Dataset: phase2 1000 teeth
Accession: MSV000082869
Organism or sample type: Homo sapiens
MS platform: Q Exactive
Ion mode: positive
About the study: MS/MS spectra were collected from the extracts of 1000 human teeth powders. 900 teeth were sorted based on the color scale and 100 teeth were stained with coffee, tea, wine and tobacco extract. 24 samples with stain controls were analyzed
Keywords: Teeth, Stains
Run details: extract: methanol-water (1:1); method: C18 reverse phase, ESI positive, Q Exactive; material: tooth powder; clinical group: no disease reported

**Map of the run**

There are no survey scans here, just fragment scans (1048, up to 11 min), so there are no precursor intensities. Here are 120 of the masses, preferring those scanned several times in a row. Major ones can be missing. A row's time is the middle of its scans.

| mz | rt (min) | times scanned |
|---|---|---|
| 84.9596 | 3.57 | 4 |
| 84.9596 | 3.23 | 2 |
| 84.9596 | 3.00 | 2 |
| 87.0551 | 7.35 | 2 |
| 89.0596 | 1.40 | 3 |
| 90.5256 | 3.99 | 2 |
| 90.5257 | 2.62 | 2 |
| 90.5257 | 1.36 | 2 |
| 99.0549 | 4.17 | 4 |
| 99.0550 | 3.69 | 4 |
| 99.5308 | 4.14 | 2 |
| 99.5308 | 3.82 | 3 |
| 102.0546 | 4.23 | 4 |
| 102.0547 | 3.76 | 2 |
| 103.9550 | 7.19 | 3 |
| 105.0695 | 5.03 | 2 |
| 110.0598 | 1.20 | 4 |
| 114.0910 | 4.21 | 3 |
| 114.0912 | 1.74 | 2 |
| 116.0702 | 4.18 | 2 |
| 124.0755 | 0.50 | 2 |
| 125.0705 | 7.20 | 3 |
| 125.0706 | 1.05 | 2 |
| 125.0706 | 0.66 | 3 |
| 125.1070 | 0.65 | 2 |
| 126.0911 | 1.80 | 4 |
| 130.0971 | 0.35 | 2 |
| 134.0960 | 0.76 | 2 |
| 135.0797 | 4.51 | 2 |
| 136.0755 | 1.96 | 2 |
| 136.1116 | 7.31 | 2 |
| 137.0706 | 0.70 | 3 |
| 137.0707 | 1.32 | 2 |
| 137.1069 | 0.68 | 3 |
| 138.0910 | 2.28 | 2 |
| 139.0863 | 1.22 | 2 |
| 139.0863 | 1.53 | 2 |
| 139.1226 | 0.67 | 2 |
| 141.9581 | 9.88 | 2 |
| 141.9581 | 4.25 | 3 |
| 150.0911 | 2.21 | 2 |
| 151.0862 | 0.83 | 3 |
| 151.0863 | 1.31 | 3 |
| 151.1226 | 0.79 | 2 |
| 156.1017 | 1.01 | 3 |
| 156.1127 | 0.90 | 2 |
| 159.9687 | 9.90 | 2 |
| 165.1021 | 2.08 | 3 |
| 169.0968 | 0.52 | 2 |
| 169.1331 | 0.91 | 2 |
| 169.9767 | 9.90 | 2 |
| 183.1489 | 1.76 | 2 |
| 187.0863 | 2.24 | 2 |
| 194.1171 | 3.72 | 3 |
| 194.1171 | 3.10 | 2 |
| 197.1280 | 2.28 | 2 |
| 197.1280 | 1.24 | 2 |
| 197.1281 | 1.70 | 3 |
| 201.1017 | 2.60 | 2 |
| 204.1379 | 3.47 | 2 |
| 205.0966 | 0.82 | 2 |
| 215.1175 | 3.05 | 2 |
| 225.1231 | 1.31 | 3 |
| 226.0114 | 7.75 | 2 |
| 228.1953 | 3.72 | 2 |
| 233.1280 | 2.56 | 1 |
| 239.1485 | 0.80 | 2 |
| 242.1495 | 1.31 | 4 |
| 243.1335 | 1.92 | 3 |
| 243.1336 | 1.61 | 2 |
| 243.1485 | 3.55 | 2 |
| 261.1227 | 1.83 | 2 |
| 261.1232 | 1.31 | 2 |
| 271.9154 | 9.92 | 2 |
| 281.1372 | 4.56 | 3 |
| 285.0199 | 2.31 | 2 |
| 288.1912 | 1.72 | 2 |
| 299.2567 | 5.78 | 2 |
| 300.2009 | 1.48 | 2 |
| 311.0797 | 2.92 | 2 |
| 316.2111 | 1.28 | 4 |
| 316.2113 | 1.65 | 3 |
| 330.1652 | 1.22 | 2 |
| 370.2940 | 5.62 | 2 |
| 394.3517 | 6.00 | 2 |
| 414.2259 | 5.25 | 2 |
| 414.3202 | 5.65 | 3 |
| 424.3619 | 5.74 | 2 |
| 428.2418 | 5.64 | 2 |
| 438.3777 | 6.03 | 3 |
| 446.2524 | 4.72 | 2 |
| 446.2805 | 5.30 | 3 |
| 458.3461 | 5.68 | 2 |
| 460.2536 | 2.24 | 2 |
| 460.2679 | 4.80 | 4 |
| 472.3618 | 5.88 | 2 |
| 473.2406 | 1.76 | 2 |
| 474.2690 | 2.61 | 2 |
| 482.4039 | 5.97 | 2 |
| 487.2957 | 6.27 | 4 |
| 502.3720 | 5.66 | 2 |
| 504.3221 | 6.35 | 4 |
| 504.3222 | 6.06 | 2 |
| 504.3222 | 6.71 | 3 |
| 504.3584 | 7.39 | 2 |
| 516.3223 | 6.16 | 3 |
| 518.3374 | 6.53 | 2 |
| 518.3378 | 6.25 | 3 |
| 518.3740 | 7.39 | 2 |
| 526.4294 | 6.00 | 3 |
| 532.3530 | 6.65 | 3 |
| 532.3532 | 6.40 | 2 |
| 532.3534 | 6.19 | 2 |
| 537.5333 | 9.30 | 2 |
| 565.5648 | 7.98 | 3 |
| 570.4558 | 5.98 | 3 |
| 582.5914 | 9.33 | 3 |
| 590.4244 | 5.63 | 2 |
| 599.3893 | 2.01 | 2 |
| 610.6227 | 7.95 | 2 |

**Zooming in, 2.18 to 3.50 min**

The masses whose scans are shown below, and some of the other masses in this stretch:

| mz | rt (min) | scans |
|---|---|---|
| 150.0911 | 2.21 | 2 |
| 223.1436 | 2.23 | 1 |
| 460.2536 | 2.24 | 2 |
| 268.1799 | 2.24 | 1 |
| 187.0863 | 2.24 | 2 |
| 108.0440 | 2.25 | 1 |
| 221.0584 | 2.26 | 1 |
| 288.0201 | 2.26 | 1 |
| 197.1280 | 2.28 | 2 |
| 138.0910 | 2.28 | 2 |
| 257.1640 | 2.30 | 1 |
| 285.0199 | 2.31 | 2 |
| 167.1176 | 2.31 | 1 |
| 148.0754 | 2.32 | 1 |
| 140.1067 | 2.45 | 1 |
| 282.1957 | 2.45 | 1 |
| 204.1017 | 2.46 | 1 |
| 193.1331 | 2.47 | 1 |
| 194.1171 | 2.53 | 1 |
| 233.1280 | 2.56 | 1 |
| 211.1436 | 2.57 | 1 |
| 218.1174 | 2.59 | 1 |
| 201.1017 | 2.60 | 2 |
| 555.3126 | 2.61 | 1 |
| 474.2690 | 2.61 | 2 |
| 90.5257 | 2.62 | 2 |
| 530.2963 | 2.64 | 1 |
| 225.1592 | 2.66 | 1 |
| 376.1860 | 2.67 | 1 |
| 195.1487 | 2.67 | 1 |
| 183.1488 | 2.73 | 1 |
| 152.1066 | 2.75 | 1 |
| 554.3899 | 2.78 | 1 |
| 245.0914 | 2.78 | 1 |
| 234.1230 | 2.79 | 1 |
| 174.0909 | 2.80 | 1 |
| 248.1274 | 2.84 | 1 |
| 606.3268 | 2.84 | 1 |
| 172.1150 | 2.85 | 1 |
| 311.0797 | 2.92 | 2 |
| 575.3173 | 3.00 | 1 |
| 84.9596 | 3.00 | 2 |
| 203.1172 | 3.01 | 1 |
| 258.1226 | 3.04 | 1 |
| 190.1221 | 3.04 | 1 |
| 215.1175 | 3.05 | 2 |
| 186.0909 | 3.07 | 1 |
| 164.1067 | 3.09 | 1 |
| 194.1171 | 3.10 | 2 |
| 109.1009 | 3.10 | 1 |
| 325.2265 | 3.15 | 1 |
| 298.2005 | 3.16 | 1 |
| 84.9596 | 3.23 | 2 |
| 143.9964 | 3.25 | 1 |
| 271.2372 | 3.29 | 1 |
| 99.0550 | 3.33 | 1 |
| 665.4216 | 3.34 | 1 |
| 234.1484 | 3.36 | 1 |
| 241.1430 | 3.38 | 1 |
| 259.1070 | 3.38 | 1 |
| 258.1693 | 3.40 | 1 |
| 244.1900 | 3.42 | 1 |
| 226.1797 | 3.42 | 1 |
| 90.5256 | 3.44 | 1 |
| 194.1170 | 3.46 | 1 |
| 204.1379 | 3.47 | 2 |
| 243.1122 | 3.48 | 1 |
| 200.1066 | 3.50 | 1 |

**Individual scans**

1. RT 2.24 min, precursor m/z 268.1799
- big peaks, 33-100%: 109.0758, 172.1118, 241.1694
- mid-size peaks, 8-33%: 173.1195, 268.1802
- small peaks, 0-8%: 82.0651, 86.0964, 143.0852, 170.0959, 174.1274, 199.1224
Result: Ion formula C17H22N3+; adduct and structure open. Estimated probability 0.99.
Fragment ions: 268.1802: precursor; 241.1694: C16H21N2+ (HCN lost); 173.1195: C12H15N+•; 172.1118: C12H14N+ (C5H8N2 lost); 109.0758: C6H9N2+ (C11H13N lost)

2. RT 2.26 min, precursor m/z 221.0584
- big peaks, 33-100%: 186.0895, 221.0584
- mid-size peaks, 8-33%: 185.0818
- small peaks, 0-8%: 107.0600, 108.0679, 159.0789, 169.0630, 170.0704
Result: Likely formula C10H9ClN4 ([M+H]+, ion C10H10ClN4+). Estimated probability 0.98.
Fragment ions: 221.0584: precursor; 186.0895: C10H10N4+•; 185.0818: C10H9N4+ (HCl lost)
Chance of each structure for C10H9ClN4 [M+H]+: 4-N-(6-chloropyridazin-3-yl)benzene-1,4-diamine, Nc1ccc(Nc2ccc(Cl)nn2)cc1: 23%; 4-N-(5-chloropyrimidin-2-yl)benzene-1,4-diamine, Nc1ccc(Nc2ncc(Cl)cn2)cc1: 4%; Nc1ccc(Nc2nccc(Cl)n2)cc1 (in silico): 3%; something else: 70%

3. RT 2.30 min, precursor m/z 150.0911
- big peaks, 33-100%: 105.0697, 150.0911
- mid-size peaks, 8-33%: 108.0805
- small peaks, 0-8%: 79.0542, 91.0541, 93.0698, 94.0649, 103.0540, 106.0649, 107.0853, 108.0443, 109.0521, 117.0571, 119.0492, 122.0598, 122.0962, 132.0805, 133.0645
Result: Ion formula C9H12NO+; adduct and structure open. Estimated probability 1.00.
Fragment ions: 150.0911: precursor; 133.0645: C9H9O+ (NH3 lost); 132.0805: C9H10N+ (H2O lost); 122.0962: C8H12N+ (CO lost); 108.0805: C7H10N+ (C2H2O lost); 107.0853: C8H11+ (HNCO lost); 105.0697: C8H9+ (CH3NO lost); 91.0541: C7H7+ (C2H5NO lost)

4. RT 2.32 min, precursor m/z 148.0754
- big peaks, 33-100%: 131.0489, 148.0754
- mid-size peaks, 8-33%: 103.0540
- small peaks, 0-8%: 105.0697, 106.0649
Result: Ion formula C9H10NO+; adduct and structure open. Estimated probability 1.00. Class: Cinnamic acids and derivatives.
Fragment ions: 148.0754: precursor; 131.0489: C9H7O+ (NH3 lost); 105.0697: C8H9+ (HNCO lost); 103.0540: C8H7+ (CH3NO lost)

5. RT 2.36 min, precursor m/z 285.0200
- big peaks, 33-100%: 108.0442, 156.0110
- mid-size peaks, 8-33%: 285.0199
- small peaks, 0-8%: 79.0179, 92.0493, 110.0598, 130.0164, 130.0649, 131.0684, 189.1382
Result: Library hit: Sulfachloropyridazine; C10H9ClN4O2S; [M+H]+; Nc1ccc(S(=O)(=O)Nc2ccc(Cl)nn2)cc1. Belongs to Benzenoids / Benzene and substituted derivatives.
Fragment ions: 285.0199: precursor; 156.0110: C6H6NO2S+ (C4H4ClN3 lost); 130.0164: C4H5ClN3+ (C6H5NO2S lost); 110.0598: C6H8NO+ (C4H2ClN3OS lost); 108.0442: C6H6NO+ (C4H4ClN3OS lost); 92.0493: C6H6N+ (C4H4ClN3O2S lost)

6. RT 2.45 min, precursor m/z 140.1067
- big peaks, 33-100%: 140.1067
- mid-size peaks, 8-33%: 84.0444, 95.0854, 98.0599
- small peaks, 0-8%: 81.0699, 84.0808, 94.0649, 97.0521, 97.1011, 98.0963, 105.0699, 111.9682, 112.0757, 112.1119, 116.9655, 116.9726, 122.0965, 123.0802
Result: Ion formula C8H14NO+; adduct and structure open. Estimated probability 1.00.
Fragment ions: 140.1067: precursor; 123.0802: C8H11O+ (NH3 lost); 122.0965: C8H12N+ (H2O lost); 112.1119: C7H14N+ (CO lost); 112.0757: C6H10NO+ (C2H4 lost); 105.0699: C8H9+ (H2O + NH3 lost); 98.0963: C6H12N+ (C2H2O lost); 98.0599: C5H8NO+ (C3H6 lost); 97.1011: C7H13+ (HNCO lost); 95.0854: C7H11+ (CH3NO lost); 94.0649: C6H8N+ (C2H6O lost); 84.0808: C5H10N+ (C3H4O lost); 84.0444: C4H6NO+ (C4H8 lost); 81.0699: C6H9+ (C2H5NO lost)

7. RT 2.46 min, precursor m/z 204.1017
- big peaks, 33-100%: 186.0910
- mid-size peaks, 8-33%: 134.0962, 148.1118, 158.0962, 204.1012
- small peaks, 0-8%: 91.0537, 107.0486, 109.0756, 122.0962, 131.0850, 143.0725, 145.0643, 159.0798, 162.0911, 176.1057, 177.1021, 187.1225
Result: Likely formula C12H13NO2 ([M+H]+, ion C12H14NO2+). Estimated probability 0.86.
Fragment ions: 204.1012: precursor; 186.0910: C12H12NO+ (H2O lost); 158.0962: C11H12N+ (CH2O2 lost); 148.1118: C10H14N+ (C2O2 lost); 134.0962: C9H12N+ (C3H2O2 lost)

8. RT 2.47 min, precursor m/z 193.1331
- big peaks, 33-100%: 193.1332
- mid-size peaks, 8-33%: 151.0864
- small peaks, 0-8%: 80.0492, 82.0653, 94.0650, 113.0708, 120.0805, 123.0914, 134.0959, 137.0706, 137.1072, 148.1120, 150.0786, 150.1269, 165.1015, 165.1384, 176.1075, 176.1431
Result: Likely formula C11H16N2O ([M+H]+, ion C11H17N2O+). Estimated probability 0.86.
Fragment ions: 193.1332: precursor; 176.1075: C11H14NO+ (NH3 lost); 165.1384: C10H17N2+ (CO lost); 165.1015: C9H13N2O+ (C2H4 lost); 151.0864: C8H11N2O+ (C3H6 lost); 150.1269: C10H16N+ (HNCO lost); 150.0786: C8H10N2O+•; 148.1120: C10H14N+ (CH3NO lost); 137.1072: C8H13N2+ (C3H4O lost); 137.0706: C7H9N2O+ (C4H8 lost); 134.0959: C9H12N+ (C2H5NO lost); 123.0914: C7H11N2+ (C4H6O lost); 120.0805: C8H10N+ (C3H7NO lost); 113.0708: C5H9N2O+ (C6H8 lost); 82.0653: C5H8N+ (C6H9NO lost); 80.0492: C5H6N+ (C6H11NO lost)
Chance of each structure for C11H16N2O [M+H]+: Le-pyrrolopyrazine B, CC(C)Cc1ncc2n(c1=O)CCC2: 20%; 3-propan-2-yl-3,4,6,7-tetrahydro-1H-quinoxalin-2-one, CC(C)C1NC2=CCCC=C2NC1=O: 3%; something else: 77%

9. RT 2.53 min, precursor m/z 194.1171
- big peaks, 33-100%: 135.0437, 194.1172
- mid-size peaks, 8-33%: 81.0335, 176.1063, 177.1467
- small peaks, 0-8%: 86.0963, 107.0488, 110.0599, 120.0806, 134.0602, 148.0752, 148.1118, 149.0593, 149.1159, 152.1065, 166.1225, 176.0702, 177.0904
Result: Likely formula C11H15NO2 ([M+H]+, ion C11H16NO2+). Estimated probability 0.84.
Fragment ions: 194.1172: precursor; 177.0904: C11H13O2+ (NH3 lost); 176.1063: C11H14NO+ (H2O lost); 166.1225: C10H16NO+ (CO lost); 152.1065: C9H14NO+ (C2H2O lost); 149.0593: C9H9O2+ (C2H7N lost); 148.1118: C10H14N+ (CH2O2 lost); 148.0752: C9H10NO+ (C2H6O lost); 135.0437: C8H7O2+ (C3H9N lost); 120.0806: C8H10N+ (C3H6O2 lost); 110.0599: C6H8NO+ (C5H8O lost); 107.0488: C7H7O+ (C4H9NO lost); 86.0963: C5H12N+ (C6H4O2 lost); 81.0335: C5H5O+ (C6H11NO lost)
Chance of each structure: 2-(furan-2-ylmethylamino)-4-methylpentanoic acid, CC(C)CC(NCc1ccco1)C(=O)O as [M+H-H2O]+: 6%; 2-phenyl-2-(propylamino)acetic acid, CCCNC(C(=O)O)c1ccccc1 as [M+H]+: 5%; something else: 89%

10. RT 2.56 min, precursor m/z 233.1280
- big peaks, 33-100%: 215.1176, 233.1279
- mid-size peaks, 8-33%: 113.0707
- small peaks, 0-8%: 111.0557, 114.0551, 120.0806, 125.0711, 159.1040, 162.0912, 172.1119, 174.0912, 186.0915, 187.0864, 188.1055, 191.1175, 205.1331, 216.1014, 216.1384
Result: Likely formula C13H16N2O2 ([M+H]+, ion C13H17N2O2+). Estimated probability 0.73.
Fragment ions: 233.1279: precursor; 215.1176: C13H15N2O+ (H2O lost); 172.1119: C12H14N+ (CH3NO2 lost); 162.0912: C10H12NO+ (C3H5NO lost); 120.0806: C8H10N+ (C5H7NO2 lost); 113.0707: C5H9N2O+ (C8H8O lost)

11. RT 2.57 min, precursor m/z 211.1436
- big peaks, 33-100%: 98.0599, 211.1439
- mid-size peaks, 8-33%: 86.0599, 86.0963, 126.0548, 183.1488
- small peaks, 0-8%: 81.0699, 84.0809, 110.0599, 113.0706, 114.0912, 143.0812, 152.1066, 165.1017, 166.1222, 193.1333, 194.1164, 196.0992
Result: Elutes with scan 9, and together they fit one molecule, C11H15NO2, as [M+H]+ there and [M+NH4]+ here. That would make the ion C11H19N2O2+.
Fragment ions: 211.1439: precursor; 183.1488: C10H19N2O+ (CO lost); 166.1222: C10H16NO+ (CH3NO lost); 143.0812: C6H11N2O2+ (C5H8 lost); 126.0548: C6H8NO2+ (C5H11N lost); 98.0599: C5H8NO+ (C6H11NO lost); 86.0963: C5H12N+ (C6H7NO2 lost); 86.0599: C4H8NO+ (C7H11NO lost)
Chance of each structure for C11H18N2O2 [M+H]+: Cyclo(proline-leucine), CC(C)CC1NC(=O)C2CCCN2C1=O: 15%; something else: 85%

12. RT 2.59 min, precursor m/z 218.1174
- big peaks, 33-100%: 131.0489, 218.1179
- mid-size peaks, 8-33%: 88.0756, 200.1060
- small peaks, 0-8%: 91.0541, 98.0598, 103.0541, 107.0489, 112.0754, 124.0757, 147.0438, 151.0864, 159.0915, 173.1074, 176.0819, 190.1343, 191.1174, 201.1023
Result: Ion formula C13H16NO2+; adduct and structure open. Estimated probability 1.00.
Fragment ions: 218.1179: precursor; 200.1060: C13H14NO+ (H2O lost); 147.0438: C9H7O2+ (C4H9N lost); 131.0489: C9H7O+ (C4H9NO lost); 107.0489: C7H7O+ (C6H9NO lost); 103.0541: C8H7+ (C5H9NO2 lost); 88.0756: C4H10NO+ (C9H6O lost)

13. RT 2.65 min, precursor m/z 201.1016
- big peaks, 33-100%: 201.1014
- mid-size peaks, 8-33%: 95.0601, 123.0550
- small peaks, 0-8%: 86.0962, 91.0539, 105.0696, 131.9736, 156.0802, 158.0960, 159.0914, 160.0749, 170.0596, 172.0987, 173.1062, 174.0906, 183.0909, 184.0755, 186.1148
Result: Ion formula C12H13N2O+; adduct and structure open. Estimated probability 0.99.
Fragment ions: 201.1014: precursor; 184.0755: C12H10NO+ (NH3 lost); 183.0909: C12H11N2+ (H2O lost); 174.0906: C11H12NO+ (HCN lost); 173.1062: C11H13N2+ (CO lost); 170.0596: C11H8NO+ (CH5N lost); 160.0749: C10H10NO+ (C2H3N lost); 159.0914: C10H11N2+ (C2H2O lost); 158.0960: C11H12N+ (HNCO lost); 156.0802: C11H10N+ (CH3NO lost); 123.0550: C6H7N2O+ (C6H6 lost); 105.0696: C8H9+ (C4H4N2O lost); 95.0601: C5H7N2+ (C7H6O lost); 91.0539: C7H7+ (C5H6N2O lost)

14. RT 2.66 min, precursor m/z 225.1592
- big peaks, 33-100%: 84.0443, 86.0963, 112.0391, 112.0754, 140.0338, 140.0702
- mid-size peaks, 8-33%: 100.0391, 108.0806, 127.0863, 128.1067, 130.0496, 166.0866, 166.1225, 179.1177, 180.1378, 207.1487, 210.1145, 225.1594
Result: Ion formula C12H21N2O2+; adduct and structure open. Estimated probability 0.99.
Fragment ions: 225.1594: precursor; 207.1487: C12H19N2O+ (H2O lost); 180.1378: C11H18NO+ (CH3NO lost); 179.1177: C10H15N2O+ (C2H6O lost); 166.1225: C10H16NO+ (C2H5NO lost); 166.0866: C9H12NO2+ (C3H9N lost); 140.0702: C7H10NO2+ (C5H11N lost); 128.1067: C7H14NO+ (C5H7NO lost); 127.0863: C6H11N2O+ (C6H10O lost); 112.0754: C6H10NO+ (C6H11NO lost); 112.0391: C5H6NO2+ (C7H15N lost); 108.0806: C7H10N+ (C5H11NO2 lost); 100.0391: C4H6NO2+ (C8H15N lost); 86.0963: C5H12N+ (C7H9NO2 lost); 84.0443: C4H6NO+ (C8H15NO lost)

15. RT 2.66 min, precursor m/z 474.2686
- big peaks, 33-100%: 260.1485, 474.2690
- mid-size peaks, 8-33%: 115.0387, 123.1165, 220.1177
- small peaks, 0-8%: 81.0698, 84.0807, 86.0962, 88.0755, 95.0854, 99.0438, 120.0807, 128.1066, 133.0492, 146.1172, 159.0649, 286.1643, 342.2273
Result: Likely formula C23H39NO9 ([M+H]+, ion C23H40NO9+). Estimated probability 0.94. Class: Carboxylic acids and derivatives.
Fragment ions: 474.2690: precursor; 286.1643: C14H24NO5+ (C9H16O4 lost); 260.1485: C12H22NO5+; 220.1177: C9H18NO5+; 159.0649: C7H11O4+; 146.1172: C7H16NO2+; 128.1066: C7H14NO+; 123.1165: C9H15+; 115.0387: C5H7O3+; 84.0807: C5H10N+; 81.0698: C6H9+
Chance of each structure for C23H39NO9 [M+H]+: COC(=O)CCC(=O)OCCOCCN1C(C)(C)CC(OC(=O)CCC(=O)OC)CC1(C)C (in silico): 22%; something else: 78%

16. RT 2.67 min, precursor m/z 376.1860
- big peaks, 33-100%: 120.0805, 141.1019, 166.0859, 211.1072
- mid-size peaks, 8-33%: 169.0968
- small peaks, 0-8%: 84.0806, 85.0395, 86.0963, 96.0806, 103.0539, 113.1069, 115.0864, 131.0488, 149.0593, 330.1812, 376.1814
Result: Likely formula C19H25N3O5 ([M+H]+, ion C19H26N3O5+). Estimated probability 0.98. Class: Carboxylic acids and derivatives.
Fragment ions: 211.1072: C10H15N2O3+ (C9H11NO2 lost); 169.0968: C8H13N2O2+; 166.0859: C9H12NO2+; 141.1019: C7H13N2O+; 120.0805: C8H10N+; 113.1069: C6H13N2+; 85.0395: C3H5N2O+
Chance of each structure for C19H25N3O5 [M+H]+: CC(C)CC1NC(=O)C(CC(=O)NC(Cc2ccccc2)C(=O)O)NC1=O (in silico): 22%; something else: 78%

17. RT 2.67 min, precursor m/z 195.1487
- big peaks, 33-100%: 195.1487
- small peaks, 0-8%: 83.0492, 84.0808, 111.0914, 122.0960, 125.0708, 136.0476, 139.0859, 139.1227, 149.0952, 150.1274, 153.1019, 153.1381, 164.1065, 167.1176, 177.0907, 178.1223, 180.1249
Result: Ion formula C11H19N2O+; adduct and structure open. Estimated probability 0.99.
Fragment ions: 195.1487: precursor; 180.1249: C10H16N2O+•; 178.1223: C11H16NO+ (NH3 lost); 167.1176: C9H15N2O+ (C2H4 lost); 164.1065: C10H14NO+ (CH5N lost); 153.1381: C9H17N2+ (C2H2O lost); 153.1019: C8H13N2O+ (C3H6 lost); 150.1274: C10H16N+ (CH3NO lost); 149.0952: C10H13O+ (CH6N2 lost); 139.1227: C8H15N2+ (C3H4O lost); 139.0859: C7H11N2O+ (C4H8 lost); 125.0708: C6H9N2O+ (C5H10 lost); 122.0960: C8H12N+ (C3H7NO lost); 111.0914: C6H11N2+ (C5H8O lost); 84.0808: C5H10N+ (C6H9NO lost); 83.0492: C5H7O+ (C6H12N2 lost)

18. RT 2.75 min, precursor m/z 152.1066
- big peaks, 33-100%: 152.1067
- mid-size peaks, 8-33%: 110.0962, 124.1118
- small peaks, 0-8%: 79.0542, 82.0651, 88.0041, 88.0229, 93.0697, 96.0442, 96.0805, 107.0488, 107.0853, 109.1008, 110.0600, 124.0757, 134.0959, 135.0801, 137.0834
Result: Ion formula C9H14NO+; adduct and structure open. Estimated probability 0.99.
Fragment ions: 152.1067: precursor; 137.0834: C8H11NO+•; 135.0801: C9H11O+ (NH3 lost); 134.0959: C9H12N+ (H2O lost); 124.1118: C8H14N+ (CO lost); 124.0757: C7H10NO+ (C2H4 lost); 110.0962: C7H12N+ (C2H2O lost); 110.0600: C6H8NO+ (C3H6 lost); 109.1008: C8H13+ (HNCO lost); 107.0853: C8H11+ (CH3NO lost); 107.0488: C7H7O+ (C2H7N lost); 96.0805: C6H10N+ (C3H4O lost); 96.0442: C5H6NO+ (C4H8 lost); 93.0697: C7H9+ (C2H5NO lost); 82.0651: C5H8N+ (C4H6O lost); 79.0542: C6H7+ (C3H7NO lost)

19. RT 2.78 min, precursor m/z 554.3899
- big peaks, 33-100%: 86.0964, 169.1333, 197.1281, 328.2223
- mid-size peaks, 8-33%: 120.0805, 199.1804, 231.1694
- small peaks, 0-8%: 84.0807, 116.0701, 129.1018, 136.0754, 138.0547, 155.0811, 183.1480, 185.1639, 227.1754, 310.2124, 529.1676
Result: Likely formula C28H51N5O6 ([M+H]+, ion C28H52N5O6+). Estimated probability 0.99. Class: Polypeptides.
Fragment ions: 328.2223: C16H30N3O4+; 231.1694: C11H23N2O3+; 227.1754: C12H23N2O2+; 199.1804: C11H23N2O+; 197.1281: C10H17N2O2+; 169.1333: C9H17N2O+; 129.1018: C6H13N2O+; 120.0805: C8H10N+; 86.0964: C5H12N+

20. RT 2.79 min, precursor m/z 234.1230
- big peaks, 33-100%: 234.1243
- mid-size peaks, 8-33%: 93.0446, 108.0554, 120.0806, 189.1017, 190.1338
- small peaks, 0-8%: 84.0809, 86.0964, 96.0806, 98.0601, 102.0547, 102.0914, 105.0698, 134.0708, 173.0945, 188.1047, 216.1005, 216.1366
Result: Ion formula C12H16N3O2+; adduct and structure open. Estimated probability 0.98.
Fragment ions: 234.1243: precursor; 190.1338: C11H16N3+ (CO2 lost); 189.1017: C11H13N2O+ (CH3NO lost); 173.0945: C10H11N3+•; 134.0708: C7H8N3+ (C5H8O2 lost); 120.0806: C8H10N+ (C4H6N2O2 lost); 108.0554: C5H6N3+ (C7H10O2 lost); 105.0698: C8H9+ (C4H7N3O2 lost); 102.0914: C5H12NO+ (C7H4N2O lost); 102.0547: C4H8NO2+ (C8H8N2 lost); 98.0601: C5H8NO+ (C7H8N2O lost); 96.0806: C6H10N+ (C6H6N2O2 lost); 93.0446: C5H5N2+ (C7H11NO2 lost); 86.0964: C5H12N+ (C7H4N2O2 lost); 84.0809: C5H10N+ (C7H6N2O2 lost)

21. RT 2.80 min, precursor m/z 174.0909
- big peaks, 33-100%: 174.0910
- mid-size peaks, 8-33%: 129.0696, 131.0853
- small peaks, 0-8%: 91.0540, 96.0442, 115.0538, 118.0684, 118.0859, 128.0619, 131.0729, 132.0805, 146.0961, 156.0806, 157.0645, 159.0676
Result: Likely formula C11H11NO ([M+H]+, ion C11H12NO+). Estimated probability 0.73.
Fragment ions: 174.0910: precursor; 159.0676: C10H9NO+•; 157.0645: C11H9O+ (NH3 lost); 156.0806: C11H10N+ (H2O lost); 146.0961: C10H12N+ (CO lost); 132.0805: C9H10N+ (C2H2O lost); 131.0853: C10H11+ (HNCO lost); 129.0696: C10H9+ (CH3NO lost); 115.0538: C9H7+ (C2H5NO lost); 96.0442: C5H6NO+ (C6H6 lost); 91.0540: C7H7+ (C4H5NO lost)

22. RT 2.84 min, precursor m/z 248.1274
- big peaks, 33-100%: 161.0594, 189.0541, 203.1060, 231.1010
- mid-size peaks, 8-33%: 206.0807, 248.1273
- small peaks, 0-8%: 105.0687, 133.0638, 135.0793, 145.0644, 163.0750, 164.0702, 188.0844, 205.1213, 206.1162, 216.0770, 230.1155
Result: Ion formula C14H18NO3+; adduct and structure open. Estimated probability 1.00.
Fragment ions: 248.1273: precursor; 231.1010: C14H15O3+ (NH3 lost); 206.1162: C12H16NO2+ (C2H2O lost); 206.0807: C11H12NO3+ (C3H6 lost); 203.1060: C13H15O2+ (CH3NO lost); 189.0541: C11H9O3+ (C3H9N lost); 164.0702: C9H10NO2+ (C5H8O lost); 163.0750: C10H11O2+ (C4H7NO lost); 161.0594: C10H9O2+ (C4H9NO lost)

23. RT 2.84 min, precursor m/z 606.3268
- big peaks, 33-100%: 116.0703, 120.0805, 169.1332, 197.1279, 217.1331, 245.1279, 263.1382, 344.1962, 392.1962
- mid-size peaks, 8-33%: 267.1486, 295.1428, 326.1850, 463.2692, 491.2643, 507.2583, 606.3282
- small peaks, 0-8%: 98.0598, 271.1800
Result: Likely formula C33H43N5O6 ([M+H]+, ion C33H44N5O6+). Estimated probability 1.00. Class: Polypeptides.
Fragment ions: 606.3282: precursor; 507.2583: C28H35N4O5+ (C5H9NO lost); 491.2643: C28H35N4O4+ (C5H9NO2 lost); 463.2692: C27H35N4O3+ (C6H9NO3 lost); 392.1962: C23H26N3O3+; 344.1962: C19H26N3O3+; 326.1850: C19H24N3O2+; 295.1428: C18H19N2O2+; 271.1800: C17H23N2O+; 267.1486: C17H19N2O+; 263.1382: C14H19N2O3+; 245.1279: C14H17N2O2+; 217.1331: C13H17N2O+; 197.1279: C10H17N2O2+; 169.1332: C9H17N2O+; 120.0805: C8H10N+; 116.0703: C5H10NO2+; 98.0598: C5H8NO+
Chance of each structure for C33H43N5O6 [M+H]+: CC(C)C(N)C(=O)N1CCCC1C(=O)NC(Cc1ccccc1)C(=O)NC(Cc1ccccc1)C(=O)N1CCCC1C(=O)O (in silico): 22%; something else: 78%

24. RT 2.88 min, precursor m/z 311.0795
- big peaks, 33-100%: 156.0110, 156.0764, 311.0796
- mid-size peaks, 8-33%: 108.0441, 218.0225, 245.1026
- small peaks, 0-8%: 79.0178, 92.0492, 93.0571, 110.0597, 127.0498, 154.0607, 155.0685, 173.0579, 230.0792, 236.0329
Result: Sulfadimethoxine, C12H14N4O4S, [M+H]+, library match (level 2). SMILES COc1cc(NS(=O)(=O)c2ccc(N)cc2)nc(OC)n1. Belongs to Benzene and substituted derivatives.
Fragment ions: 311.0796: precursor; 245.1026: C12H13N4O2+ (H2O2S lost); 218.0225: C6H8N3O4S+ (C6H7N lost); 156.0764: C6H10N3O2+ (C6H5NO2S lost); 156.0110: C6H6NO2S+ (C6H9N3O2 lost); 154.0607: C6H8N3O2+ (C6H7NO2S lost); 127.0498: C5H7N2O2+ (C7H8N2O2S lost); 110.0597: C6H8NO+; 108.0441: C6H6NO+; 92.0492: C6H6N+

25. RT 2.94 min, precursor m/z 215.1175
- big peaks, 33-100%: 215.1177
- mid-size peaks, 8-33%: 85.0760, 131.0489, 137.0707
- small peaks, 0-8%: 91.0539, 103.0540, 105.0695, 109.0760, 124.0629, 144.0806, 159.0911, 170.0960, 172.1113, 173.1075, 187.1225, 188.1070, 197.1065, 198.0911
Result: Likely formula C13H14N2O ([M+H]+, ion C13H15N2O+). Estimated probability 0.86.
Fragment ions: 215.1177: precursor; 198.0911: C13H12NO+ (NH3 lost); 197.1065: C13H13N2+ (H2O lost); 188.1070: C12H14NO+ (HCN lost); 187.1225: C12H15N2+ (CO lost); 173.1075: C11H13N2+ (C2H2O lost); 172.1113: C12H14N+ (HNCO lost); 170.0960: C12H12N+ (CH3NO lost); 159.0911: C10H11N2+ (C3H4O lost); 144.0806: C10H10N+ (C3H5NO lost); 137.0707: C7H9N2O+ (C6H6 lost); 131.0489: C9H7O+ (C4H8N2 lost); 124.0629: C6H8N2O+•; 109.0760: C6H9N2+ (C7H6O lost); 105.0695: C8H9+ (C5H6N2O lost); 103.0540: C8H7+ (C5H8N2O lost); 91.0539: C7H7+ (C6H8N2O lost); 85.0760: C4H9N2+ (C9H6O lost)

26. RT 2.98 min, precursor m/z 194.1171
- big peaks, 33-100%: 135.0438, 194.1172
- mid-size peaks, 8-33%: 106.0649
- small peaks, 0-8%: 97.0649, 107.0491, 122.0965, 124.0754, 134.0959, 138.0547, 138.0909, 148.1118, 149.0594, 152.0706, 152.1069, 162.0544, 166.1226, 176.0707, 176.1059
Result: Ion formula C11H16NO2+; adduct and structure open. Estimated probability 1.00.
Fragment ions: 194.1172: precursor; 176.1059: C11H14NO+ (H2O lost); 166.1226: C10H16NO+ (CO lost); 148.1118: C10H14N+ (CH2O2 lost); 135.0438: C8H7O2+ (C3H9N lost); 107.0491: C7H7O+ (C4H9NO lost); 106.0649: C7H8N+ (C4H8O2 lost)
Chance of each structure: isoproterenol, CC(C)NCC(O)c1ccc(O)c(O)c1 as [M+H-H2O]+: 14%; 2-phenyl-2-(propan-2-ylamino)acetic acid, CC(C)NC(C(=O)O)c1ccccc1 as [M+H]+: 6%; (4-carboxyphenyl)methyl-trimethylazanium, C[N+](C)(C)Cc1ccc(C(=O)O)cc1 as [M]+: 5%; 2-phenyl-2-(propylamino)acetic acid, CCCNC(C(=O)O)c1ccccc1 as [M+H]+: 4%; something else: 71%

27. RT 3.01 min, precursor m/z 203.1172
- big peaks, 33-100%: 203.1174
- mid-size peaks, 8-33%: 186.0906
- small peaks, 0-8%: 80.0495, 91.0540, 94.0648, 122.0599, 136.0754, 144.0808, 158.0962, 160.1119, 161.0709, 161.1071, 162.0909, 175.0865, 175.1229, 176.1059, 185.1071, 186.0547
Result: Ion formula C12H15N2O+; adduct and structure open. Estimated probability 0.98.
Fragment ions: 203.1174: precursor; 186.0906: C12H12NO+ (NH3 lost); 185.1071: C12H13N2+ (H2O lost); 176.1059: C11H14NO+ (HCN lost); 175.1229: C11H15N2+ (CO lost); 175.0865: C10H11N2O+ (C2H4 lost); 162.0909: C10H12NO+ (C2H3N lost); 161.1071: C10H13N2+ (C2H2O lost); 161.0709: C9H9N2O+ (C3H6 lost); 160.1119: C11H14N+ (HNCO lost); 158.0962: C11H12N+ (CH3NO lost); 144.0808: C10H10N+ (C2H5NO lost); 136.0754: C8H10NO+ (C4H5N lost); 122.0599: C7H8NO+ (C5H7N lost); 94.0648: C6H8N+ (C6H7NO lost); 91.0540: C7H7+ (C5H8N2O lost); 80.0495: C5H6N+ (C7H9NO lost)

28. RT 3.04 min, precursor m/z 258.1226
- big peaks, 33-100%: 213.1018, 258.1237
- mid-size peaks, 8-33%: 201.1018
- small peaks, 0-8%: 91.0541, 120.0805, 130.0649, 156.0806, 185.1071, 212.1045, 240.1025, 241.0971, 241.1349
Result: Ion formula C14H16N3O2+; adduct and structure open. Estimated probability 0.99.
Fragment ions: 258.1237: precursor; 241.0971: C14H13N2O2+ (NH3 lost); 213.1018: C13H13N2O+ (CH3NO lost); 201.1018: C12H13N2O+ (C2H3NO lost)

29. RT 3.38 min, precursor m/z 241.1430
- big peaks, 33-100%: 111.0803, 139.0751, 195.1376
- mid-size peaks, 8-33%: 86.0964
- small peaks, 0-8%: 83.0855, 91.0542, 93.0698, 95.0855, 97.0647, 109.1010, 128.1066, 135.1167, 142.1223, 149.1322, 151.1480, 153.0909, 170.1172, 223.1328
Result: Ion formula C13H21O4+; adduct and structure open. Estimated probability 0.99.
Fragment ions: 195.1376: C12H19O2+ (CH2O2 lost); 151.1480: C11H19+ (C2H2O4 lost); 139.0751: C8H11O2+ (C5H10O2 lost); 111.0803: C7H11O+ (C6H10O3 lost); 95.0855: C7H11+ (C6H10O4 lost); 93.0698: C7H9+ (C6H12O4 lost); 83.0855: C6H11+ (C7H10O4 lost)

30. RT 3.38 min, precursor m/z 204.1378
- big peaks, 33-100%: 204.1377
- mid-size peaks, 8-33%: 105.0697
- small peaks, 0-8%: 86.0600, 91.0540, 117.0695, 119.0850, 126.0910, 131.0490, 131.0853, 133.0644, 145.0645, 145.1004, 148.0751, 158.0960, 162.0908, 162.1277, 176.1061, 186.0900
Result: Ion formula C13H18NO+; adduct and structure open. Estimated probability 1.00.
Fragment ions: 204.1377: precursor; 176.1061: C11H14NO+ (C2H4 lost); 162.1277: C11H16N+ (C2H2O lost); 162.0908: C10H12NO+ (C3H6 lost); 158.0960: C11H12N+ (C2H6O lost); 148.0751: C9H10NO+ (C4H8 lost); 145.1004: C11H13+ (C2H5NO lost); 145.0645: C10H9O+ (C3H9N lost); 133.0644: C9H9O+ (C4H9N lost); 131.0853: C10H11+ (C3H7NO lost); 131.0490: C9H7O+ (C4H11N lost); 126.0910: C7H12NO+ (C6H6 lost); 119.0850: C9H11+ (C4H7NO lost); 117.0695: C9H9+ (C4H9NO lost); 105.0697: C8H9+ (C5H9NO lost); 91.0540: C7H7+ (C6H11NO lost); 86.0600: C4H8NO+ (C9H10 lost)

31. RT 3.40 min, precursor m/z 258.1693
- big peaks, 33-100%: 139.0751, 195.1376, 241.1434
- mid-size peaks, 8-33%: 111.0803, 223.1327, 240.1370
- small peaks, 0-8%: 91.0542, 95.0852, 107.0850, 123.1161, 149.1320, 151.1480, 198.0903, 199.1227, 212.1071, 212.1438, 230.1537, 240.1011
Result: Ion formula C13H24NO4+; adduct and structure open. Estimated probability 1.00.
Fragment ions: 241.1434: C13H21O4+ (NH3 lost); 223.1327: C13H19O3+ (H2O + NH3 lost); 195.1376: C12H19O2+ (CH5NO2 lost); 151.1480: C11H19+ (C2H5NO4 lost); 139.0751: C8H11O2+ (C5H13NO2 lost); 111.0803: C7H11O+ (C6H13NO3 lost)

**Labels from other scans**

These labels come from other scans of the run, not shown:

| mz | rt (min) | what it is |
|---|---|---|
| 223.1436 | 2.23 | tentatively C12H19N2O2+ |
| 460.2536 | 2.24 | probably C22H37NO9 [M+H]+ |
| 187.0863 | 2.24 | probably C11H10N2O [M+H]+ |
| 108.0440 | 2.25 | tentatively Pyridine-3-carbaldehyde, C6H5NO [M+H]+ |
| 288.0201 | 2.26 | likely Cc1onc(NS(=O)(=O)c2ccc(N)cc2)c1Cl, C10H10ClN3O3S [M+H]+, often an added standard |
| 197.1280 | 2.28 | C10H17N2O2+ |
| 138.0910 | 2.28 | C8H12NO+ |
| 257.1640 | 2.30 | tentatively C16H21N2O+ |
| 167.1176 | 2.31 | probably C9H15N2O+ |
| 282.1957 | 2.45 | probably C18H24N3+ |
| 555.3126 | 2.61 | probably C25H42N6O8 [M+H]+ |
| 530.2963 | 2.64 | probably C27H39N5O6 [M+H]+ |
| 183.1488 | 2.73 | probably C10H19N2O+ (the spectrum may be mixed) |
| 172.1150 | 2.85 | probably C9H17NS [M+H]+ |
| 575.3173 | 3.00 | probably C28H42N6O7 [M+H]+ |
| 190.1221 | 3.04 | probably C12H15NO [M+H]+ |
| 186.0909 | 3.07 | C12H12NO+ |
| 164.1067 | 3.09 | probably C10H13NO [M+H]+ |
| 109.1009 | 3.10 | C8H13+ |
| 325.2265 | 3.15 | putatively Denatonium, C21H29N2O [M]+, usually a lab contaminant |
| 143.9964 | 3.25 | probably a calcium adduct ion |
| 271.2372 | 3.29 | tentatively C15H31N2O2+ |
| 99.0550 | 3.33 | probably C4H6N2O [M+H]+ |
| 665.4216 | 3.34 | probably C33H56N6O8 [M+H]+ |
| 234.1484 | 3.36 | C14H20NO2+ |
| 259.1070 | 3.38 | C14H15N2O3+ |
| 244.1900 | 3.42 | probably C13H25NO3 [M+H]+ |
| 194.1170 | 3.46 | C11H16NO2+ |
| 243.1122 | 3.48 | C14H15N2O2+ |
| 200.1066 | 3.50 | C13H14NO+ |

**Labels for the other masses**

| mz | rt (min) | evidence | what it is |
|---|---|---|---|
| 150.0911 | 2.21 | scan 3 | C9H12NO+ |
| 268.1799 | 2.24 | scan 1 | C17H22N3+ |
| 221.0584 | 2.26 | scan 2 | probably C10H9ClN4 [M+H]+ |
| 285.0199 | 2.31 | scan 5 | putatively Sulfachloropyridazine, C10H9ClN4O2S [M+H]+, often an added standard |
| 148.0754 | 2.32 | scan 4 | C9H10NO+ |
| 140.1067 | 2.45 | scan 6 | C8H14NO+ |
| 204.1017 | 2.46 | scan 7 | probably C12H13NO2 [M+H]+ |
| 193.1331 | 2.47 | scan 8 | probably C11H16N2O [M+H]+ |
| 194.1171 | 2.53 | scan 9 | probably C11H15NO2 [M+H]+ |
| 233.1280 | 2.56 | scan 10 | probably C13H16N2O2 [M+H]+ |
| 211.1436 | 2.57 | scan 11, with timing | probably [M+NH4]+ of the molecule that gives 194.1171 (C11H15NO2) |
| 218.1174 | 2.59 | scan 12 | C13H16NO2+ |
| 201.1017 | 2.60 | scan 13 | C12H13N2O+ |
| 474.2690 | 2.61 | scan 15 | probably C23H39NO9 [M+H]+ |
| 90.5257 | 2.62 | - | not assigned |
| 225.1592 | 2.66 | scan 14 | C12H21N2O2+ |
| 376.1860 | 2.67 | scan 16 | probably C19H25N3O5 [M+H]+ |
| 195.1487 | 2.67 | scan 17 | C11H19N2O+ |
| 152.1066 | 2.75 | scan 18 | C9H14NO+ |
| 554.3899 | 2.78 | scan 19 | probably C28H51N5O6 [M+H]+ |
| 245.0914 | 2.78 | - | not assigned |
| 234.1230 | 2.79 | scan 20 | C12H16N3O2+ |
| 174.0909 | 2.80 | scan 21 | probably C11H11NO [M+H]+ |
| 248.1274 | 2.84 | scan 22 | C14H18NO3+ |
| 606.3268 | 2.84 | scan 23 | probably C33H43N5O6 [M+H]+ |
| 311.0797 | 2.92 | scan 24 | putatively Sulfadimethoxine, C12H14N4O4S [M+H]+, often an added standard |
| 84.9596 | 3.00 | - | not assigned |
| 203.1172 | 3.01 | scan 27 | C12H15N2O+ |
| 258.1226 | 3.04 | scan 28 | C14H16N3O2+ |
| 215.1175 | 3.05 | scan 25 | probably C13H14N2O [M+H]+ |
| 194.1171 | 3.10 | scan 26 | C11H16NO2+ |
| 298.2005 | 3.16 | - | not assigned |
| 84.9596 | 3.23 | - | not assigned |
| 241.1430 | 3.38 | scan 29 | C13H21O4+ |
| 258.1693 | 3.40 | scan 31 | C13H24NO4+ |
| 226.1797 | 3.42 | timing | probably [M+H-H2O]+ of the molecule that gives 244.1900 (C13H25NO3) |
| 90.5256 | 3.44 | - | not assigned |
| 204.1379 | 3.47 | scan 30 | C13H18NO+ |

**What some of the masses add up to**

- At 2.53 min, 2 masses probably come from one molecule, C11H15NO2: 194.1171 [M+H]+ and 211.1436 [M+NH4]+.
- At 3.42 min, 2 masses probably come from one molecule, C13H25NO3: 244.1900 [M+H]+ and 226.1797 [M+H-H2O]+.